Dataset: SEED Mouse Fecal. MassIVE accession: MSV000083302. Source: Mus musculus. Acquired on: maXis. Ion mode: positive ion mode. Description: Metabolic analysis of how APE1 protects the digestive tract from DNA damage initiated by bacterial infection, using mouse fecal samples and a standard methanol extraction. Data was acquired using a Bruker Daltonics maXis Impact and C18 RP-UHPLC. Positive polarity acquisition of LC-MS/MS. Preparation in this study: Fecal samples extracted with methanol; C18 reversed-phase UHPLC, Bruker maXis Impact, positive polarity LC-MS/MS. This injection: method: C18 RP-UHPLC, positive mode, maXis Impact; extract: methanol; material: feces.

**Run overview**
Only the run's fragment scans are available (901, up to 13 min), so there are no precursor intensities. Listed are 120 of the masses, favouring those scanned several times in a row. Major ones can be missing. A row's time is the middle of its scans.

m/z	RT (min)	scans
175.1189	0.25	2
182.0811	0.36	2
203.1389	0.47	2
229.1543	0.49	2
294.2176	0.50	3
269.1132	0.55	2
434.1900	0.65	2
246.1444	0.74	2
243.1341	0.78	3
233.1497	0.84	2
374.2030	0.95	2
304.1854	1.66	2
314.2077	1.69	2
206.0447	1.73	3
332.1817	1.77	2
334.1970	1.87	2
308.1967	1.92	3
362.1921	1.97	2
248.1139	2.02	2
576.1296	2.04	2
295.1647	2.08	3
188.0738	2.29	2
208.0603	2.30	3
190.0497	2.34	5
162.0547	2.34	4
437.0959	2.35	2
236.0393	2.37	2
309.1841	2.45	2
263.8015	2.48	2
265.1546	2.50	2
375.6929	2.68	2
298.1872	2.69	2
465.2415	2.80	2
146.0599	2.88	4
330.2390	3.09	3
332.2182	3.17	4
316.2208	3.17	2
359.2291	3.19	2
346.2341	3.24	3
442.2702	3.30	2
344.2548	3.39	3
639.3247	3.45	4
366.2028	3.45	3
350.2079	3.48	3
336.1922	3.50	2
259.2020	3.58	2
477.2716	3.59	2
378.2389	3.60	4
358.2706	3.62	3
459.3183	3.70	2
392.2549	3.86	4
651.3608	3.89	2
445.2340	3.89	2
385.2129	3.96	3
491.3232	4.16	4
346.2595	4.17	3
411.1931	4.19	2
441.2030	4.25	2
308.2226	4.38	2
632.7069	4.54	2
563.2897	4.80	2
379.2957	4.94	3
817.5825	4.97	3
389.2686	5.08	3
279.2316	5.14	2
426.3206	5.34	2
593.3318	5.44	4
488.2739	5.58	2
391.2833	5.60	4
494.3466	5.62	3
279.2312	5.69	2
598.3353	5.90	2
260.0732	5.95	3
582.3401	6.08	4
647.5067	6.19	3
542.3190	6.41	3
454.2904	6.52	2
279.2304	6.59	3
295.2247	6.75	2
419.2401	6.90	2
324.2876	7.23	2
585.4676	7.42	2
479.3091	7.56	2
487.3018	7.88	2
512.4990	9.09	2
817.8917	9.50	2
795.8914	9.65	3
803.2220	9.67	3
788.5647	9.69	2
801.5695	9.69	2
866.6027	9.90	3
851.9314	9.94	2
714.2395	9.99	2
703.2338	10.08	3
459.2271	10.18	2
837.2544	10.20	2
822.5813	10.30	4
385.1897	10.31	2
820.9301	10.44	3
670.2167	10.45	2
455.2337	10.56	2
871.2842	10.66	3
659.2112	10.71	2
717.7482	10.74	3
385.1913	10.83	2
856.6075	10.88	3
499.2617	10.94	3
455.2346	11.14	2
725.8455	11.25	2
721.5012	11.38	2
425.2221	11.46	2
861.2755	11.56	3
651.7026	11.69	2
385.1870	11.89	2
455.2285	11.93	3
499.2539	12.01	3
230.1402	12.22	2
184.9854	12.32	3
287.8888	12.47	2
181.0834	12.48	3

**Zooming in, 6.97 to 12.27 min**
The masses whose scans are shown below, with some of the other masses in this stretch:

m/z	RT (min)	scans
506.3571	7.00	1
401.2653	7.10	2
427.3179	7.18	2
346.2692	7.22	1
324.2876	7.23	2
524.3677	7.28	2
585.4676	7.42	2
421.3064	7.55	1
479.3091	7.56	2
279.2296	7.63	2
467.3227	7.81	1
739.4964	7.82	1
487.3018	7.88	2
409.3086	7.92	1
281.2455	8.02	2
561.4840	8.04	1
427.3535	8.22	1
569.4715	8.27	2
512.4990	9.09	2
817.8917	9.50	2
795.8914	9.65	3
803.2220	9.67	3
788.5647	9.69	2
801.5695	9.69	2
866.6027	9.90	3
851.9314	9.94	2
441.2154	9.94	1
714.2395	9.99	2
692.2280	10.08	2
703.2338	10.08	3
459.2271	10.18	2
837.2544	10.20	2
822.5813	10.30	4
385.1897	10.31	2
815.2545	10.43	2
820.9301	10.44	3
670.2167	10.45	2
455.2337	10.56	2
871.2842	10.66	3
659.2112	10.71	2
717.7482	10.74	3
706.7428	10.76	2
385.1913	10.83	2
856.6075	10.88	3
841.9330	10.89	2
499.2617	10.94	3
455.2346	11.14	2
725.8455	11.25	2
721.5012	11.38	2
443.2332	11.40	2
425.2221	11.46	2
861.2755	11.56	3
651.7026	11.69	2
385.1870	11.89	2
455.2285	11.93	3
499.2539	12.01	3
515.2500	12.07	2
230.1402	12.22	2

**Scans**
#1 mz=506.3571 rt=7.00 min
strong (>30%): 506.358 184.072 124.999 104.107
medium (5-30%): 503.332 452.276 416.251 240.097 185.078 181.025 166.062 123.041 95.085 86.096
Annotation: Lipid LPC O-18:2 (C26H52NO6P, [M+H]+); chains and positions are not fixed.
Peak formulas, by exact mass: 86.096: C5H12N+ | 95.085: C7H11+ | 104.107: C5H14NO+ | 124.999: C2H6O4P+ | 166.062: C5H13NO3P+ | 181.025: C5H10O5P+ | 184.072: C5H15NO4P+ | 240.097: C8H19NO5P+ | 506.358: precursor

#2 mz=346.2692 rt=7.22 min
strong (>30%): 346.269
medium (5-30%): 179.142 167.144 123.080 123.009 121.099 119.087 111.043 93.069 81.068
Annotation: Likely the lipid NAE 18:2 (C20H37NO2, [M+Na]+). This ion alone may not settle the call.
Peak formulas, by exact mass: 119.087: C9H11+ | 167.144: C11H19O+ loss of C9H18NNaO | 179.142: C12H19O+ loss of C8H18NNaO | 346.269: precursor

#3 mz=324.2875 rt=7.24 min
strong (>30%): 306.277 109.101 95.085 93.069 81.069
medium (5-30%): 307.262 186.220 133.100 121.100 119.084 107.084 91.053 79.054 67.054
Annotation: Elutes with scan 2, and the two masses fit one molecule, C20H37NO2, as [M+Na]+ there and [M+H]+ here. That would make the ion C20H38NO2+.
Peak formulas, by exact mass: 67.054: C5H7+ | 79.054: C6H7+ | 81.069: C6H9+ | 91.053: C7H7+ | 93.069: C7H9+ | 95.085: C7H11+ | 107.084: C8H11+ | 109.101: C8H13+ | 119.084: C9H11+ | 121.100: C9H13+ | 133.100: C10H13+ | 186.220: C12H28N+ loss of C8H10O2 | 306.277: C20H36NO+ loss of H2O | 307.262: C20H35O2+ loss of NH3

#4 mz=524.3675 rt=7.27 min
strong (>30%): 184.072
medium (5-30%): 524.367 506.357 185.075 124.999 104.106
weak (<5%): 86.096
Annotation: Level 3: LPC 18:0 | C26H54NO7P | [M+H]+.
Peak formulas, by exact mass: 86.096: C5H12N+ | 104.106: C5H14NO+ | 124.999: C2H6O4P+ | 184.072: C5H15NO4P+ | 506.357: C26H53NO6P+ loss of H2O | 524.367: precursor

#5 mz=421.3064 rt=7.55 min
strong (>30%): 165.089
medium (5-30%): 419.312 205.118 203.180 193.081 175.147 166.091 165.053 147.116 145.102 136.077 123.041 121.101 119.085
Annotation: Candidate ion formulas, none certain: C24H41N2O4+ 0.28.

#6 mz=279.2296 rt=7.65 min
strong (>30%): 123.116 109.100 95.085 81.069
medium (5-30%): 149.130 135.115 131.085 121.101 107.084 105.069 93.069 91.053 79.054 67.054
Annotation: Lipid FA 18:3 (C18H30O2, [M+H]+), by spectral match. Compound class: fatty acid.
Peak formulas, by exact mass: 67.054: C5H7+ | 79.054: C6H7+ | 81.069: C6H9+ loss of C12H22O2 | 91.053: C7H7+ loss of C11H24O2 | 93.069: C7H9+ loss of C11H22O2 | 95.085: C7H11+ loss of C11H20O2 | 105.069: C8H9+ loss of C10H22O2 | 107.084: C8H11+ loss of C10H20O2 | 109.100: C8H13+ loss of C10H18O2 | 121.101: C9H13+ loss of C9H18O2 | 123.116: C9H15+ loss of C9H16O2 | 131.085: C10H11+ | 135.115: C10H15+ loss of C8H16O2 | 149.130: C11H17+ loss of C7H14O2

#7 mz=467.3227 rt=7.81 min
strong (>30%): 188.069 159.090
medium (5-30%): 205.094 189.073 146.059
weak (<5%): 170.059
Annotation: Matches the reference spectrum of FA 18:2 amide of tryptophan: C29H42N2O3, ion [M+H]+. Class: N-acyl amide.
Peak formulas, by exact mass: 146.059: C9H8NO+ | 159.090: C10H11N2+ | 170.059: C11H8NO+ | 188.069: C11H10NO2+ | 205.094: C11H13N2O2+

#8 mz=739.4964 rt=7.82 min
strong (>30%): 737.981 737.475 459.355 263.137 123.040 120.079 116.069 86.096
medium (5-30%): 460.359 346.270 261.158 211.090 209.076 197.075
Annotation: Ion C42H67N4O7+, likely [M+H]+ of C42H66N4O7; structure open. Likely class: Carboxylic acids and derivatives. This scan alone may not settle the call.
Peak formulas, by exact mass: 86.096: C5H12N+ | 116.069: C5H10NO2+ | 120.079: C8H10N+ | 123.040: C2H7N2O4+ | 197.075: C5H13N2O6+ | 209.076: C6H13N2O6+ | 211.090: C6H15N2O6+

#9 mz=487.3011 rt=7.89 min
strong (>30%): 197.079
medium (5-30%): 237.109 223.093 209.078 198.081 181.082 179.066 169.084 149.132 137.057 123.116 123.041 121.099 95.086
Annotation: Best ion formula, uncertain: C29H43O6+. This scan alone may not settle the call.
Peak formulas, by exact mass: 95.086: C7H11+ | 121.099: C9H13+ | 123.116: C9H15+ | 137.057: C8H9O2+ | 149.132: C11H17+ | 169.084: C9H13O3+ | 197.079: C10H13O4+ | 209.078: C11H13O4+ | 237.109: C13H17O4+

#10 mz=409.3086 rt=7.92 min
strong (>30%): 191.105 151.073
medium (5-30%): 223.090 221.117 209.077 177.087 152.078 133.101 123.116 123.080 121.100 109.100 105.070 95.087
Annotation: Best ion formula, uncertain: C28H41O2+. This scan alone may not settle the call.
Peak formulas, by exact mass: 95.087: C7H11+ | 105.070: C8H9+ | 109.100: C8H13+ | 121.100: C9H13+ | 123.080: C8H11O+ | 123.116: C9H15+ | 133.101: C10H13+ | 151.073: C9H11O2+ | 191.105: C12H15O2+

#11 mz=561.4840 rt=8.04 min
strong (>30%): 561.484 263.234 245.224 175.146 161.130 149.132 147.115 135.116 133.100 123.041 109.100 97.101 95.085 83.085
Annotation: Composition C36H65O4+; not identified further. Likely class: Fatty Acyls.
Peak formulas, by exact mass: 83.085: C6H11+ | 95.085: C7H11+ | 97.101: C7H13+ | 109.100: C8H13+ | 133.100: C10H13+ | 135.116: C10H15+ | 147.115: C11H15+ | 149.132: C11H17+ | 161.130: C12H17+ | 175.146: C13H19+ | 245.224: C18H29+ | 263.234: C18H31O+ | 561.484: precursor

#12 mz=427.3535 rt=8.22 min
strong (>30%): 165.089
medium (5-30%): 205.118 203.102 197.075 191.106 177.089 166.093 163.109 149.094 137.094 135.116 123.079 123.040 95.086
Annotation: Composition C29H47O2+; not identified further. Likely class: Prenol lipids.
Possible structures for C29H46O2 [M+H]+ (probability): 0.48 CC(C)=CCCC(C)=CCCC(C)CCCC1(C)CCc2c(C)c(O)c(C)c(C)c2O1 | 0.52 not listed
Peak formulas, by exact mass: 95.086: C7H11+ | 123.079: C8H11O+ | 135.116: C10H15+ | 163.109: C11H15O+ | 165.089: C10H13O2+ | 177.089: C11H13O2+ | 191.106: C12H15O2+

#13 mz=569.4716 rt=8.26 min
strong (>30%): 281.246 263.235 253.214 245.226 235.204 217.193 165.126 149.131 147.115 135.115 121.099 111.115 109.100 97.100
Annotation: Best ion formula, uncertain: C34H65O6+. This ion alone may not settle the call.
Peak formulas, by exact mass: 97.100: C7H13+ | 109.100: C8H13+ | 111.115: C8H15+ | 121.099: C9H13+ | 135.115: C10H15+ | 147.115: C11H15+ | 149.131: C11H17+ | 165.126: C11H17O+ | 217.193: C16H25+ | 235.204: C16H27O+ | 245.226: C18H29+ | 253.214: C16H29O2+ | 263.235: C18H31O+ | 281.246: C18H33O2+

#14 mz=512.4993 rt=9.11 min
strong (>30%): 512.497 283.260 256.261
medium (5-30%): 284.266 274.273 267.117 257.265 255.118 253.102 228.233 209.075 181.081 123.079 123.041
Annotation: Best ion formula, uncertain: C32H66NO3+.
Peak formulas, by exact mass: 123.079: C8H11O+ | 228.233: C14H30NO+ | 256.261: C16H34NO+ | 274.273: C16H36NO2+ | 283.260: C18H35O2+ | 512.497: precursor

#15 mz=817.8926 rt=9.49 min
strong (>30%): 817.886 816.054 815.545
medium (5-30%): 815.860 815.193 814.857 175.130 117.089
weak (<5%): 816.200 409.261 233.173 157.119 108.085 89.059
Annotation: By mass alone: 89.059 C4H9O2+.

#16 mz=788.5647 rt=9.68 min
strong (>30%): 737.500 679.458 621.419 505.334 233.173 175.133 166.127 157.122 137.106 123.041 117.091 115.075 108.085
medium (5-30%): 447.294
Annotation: Unassigned.

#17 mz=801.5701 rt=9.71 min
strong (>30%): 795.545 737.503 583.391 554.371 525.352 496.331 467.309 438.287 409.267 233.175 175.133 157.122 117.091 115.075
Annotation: Unassigned.

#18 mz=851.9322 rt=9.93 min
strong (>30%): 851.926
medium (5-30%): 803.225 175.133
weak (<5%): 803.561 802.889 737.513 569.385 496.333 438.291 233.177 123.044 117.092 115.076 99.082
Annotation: By mass alone: 117.092 C6H13O2+.

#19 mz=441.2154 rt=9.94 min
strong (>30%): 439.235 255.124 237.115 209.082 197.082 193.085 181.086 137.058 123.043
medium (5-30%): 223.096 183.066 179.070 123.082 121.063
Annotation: Candidate ion formulas, none certain: C28H29N2O3+ 0.08.

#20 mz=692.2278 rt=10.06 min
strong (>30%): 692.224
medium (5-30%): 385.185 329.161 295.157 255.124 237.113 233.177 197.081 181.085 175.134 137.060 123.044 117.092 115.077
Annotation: By mass alone: 115.077 C6H11O2+.

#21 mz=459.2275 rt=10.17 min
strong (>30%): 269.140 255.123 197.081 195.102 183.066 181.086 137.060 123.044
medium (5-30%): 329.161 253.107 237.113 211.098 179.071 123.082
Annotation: Candidate ion formulas, none certain: C28H31N2O4+ 0.12. By mass alone: 123.082 C8H11O+.

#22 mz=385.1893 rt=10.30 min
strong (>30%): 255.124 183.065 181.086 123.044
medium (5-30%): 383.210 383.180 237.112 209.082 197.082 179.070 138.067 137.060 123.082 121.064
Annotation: By mass alone: 123.082 C8H11O+.

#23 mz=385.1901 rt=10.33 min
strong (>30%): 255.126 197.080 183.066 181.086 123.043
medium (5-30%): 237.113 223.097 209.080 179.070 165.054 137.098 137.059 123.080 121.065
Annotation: Likely calcium adduct ion: CaC17H33N2O3S+.

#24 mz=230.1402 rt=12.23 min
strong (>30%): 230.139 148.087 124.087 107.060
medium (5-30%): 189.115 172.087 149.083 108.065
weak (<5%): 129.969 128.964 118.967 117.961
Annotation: Composition C12H16N5+; not identified further. Likely class: Diazines.
Peak formulas, by exact mass: 107.060: C6H7N2+ loss of C6H9N3 | 124.087: C6H10N3+ loss of C6H6N2 | 148.087: C8H10N3+ loss of C4H6N2 | 149.083: C7H9N4+ loss of C5H7N | 172.087: C10H10N3+ loss of C2H6N2 | 189.115: C10H13N4+ loss of C2H3N | 230.139: precursor

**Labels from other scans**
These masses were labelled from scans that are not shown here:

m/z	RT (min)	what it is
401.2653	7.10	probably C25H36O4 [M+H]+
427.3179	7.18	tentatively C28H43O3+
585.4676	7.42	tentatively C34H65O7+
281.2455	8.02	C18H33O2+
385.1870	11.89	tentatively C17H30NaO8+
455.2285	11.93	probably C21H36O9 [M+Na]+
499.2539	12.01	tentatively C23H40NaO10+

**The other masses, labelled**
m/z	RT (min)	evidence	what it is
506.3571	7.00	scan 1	LPC O-18:2, C26H52NO6P [M+H]+
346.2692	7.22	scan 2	likely NAE 18:2, C20H37NO2 [M+Na]+
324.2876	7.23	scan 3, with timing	probably [M+H]+ of the molecule that gives 346.2692 (likely NAE 18:2)
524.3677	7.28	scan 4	LPC 18:0, C26H54NO7P [M+H]+
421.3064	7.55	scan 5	not assigned
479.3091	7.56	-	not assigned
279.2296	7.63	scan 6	putatively FA 18:3, C18H30O2 [M+H]+
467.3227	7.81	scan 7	putatively FA 18:2 amide of tryptophan, C29H42N2O3 [M+H]+
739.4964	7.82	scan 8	probably C42H66N4O7 [M+H]+
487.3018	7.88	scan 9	tentatively C29H43O6+
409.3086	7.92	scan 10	tentatively C28H41O2+
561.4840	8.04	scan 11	C36H65O4+
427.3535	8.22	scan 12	C29H47O2+
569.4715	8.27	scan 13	tentatively C34H65O6+
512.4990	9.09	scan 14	tentatively C32H66NO3+
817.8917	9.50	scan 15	not assigned
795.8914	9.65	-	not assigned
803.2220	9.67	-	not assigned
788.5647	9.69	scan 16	not assigned
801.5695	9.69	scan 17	not assigned
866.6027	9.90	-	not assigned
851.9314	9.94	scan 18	not assigned
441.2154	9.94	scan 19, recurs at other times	not assigned (perhaps background, or a peak's tail)
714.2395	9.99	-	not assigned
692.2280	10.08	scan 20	not assigned
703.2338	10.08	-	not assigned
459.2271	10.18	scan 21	not assigned
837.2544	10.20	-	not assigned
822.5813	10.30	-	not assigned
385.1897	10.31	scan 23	probably a calcium adduct ion
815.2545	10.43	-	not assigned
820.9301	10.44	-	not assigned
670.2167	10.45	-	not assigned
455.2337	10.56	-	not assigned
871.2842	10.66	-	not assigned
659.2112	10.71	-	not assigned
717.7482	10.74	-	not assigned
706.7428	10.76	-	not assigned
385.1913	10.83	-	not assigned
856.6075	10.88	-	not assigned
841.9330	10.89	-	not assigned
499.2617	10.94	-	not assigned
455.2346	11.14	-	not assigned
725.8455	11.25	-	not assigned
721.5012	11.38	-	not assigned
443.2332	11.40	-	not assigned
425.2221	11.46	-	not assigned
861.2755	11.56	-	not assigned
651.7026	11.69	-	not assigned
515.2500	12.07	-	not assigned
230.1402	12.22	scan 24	C12H16N5+

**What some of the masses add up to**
- At 7.22 min, 2 masses probably come from one molecule, likely NAE 18:2 (C20H37NO2): 346.2692 [M+Na]+ and 324.2876 [M+H]+.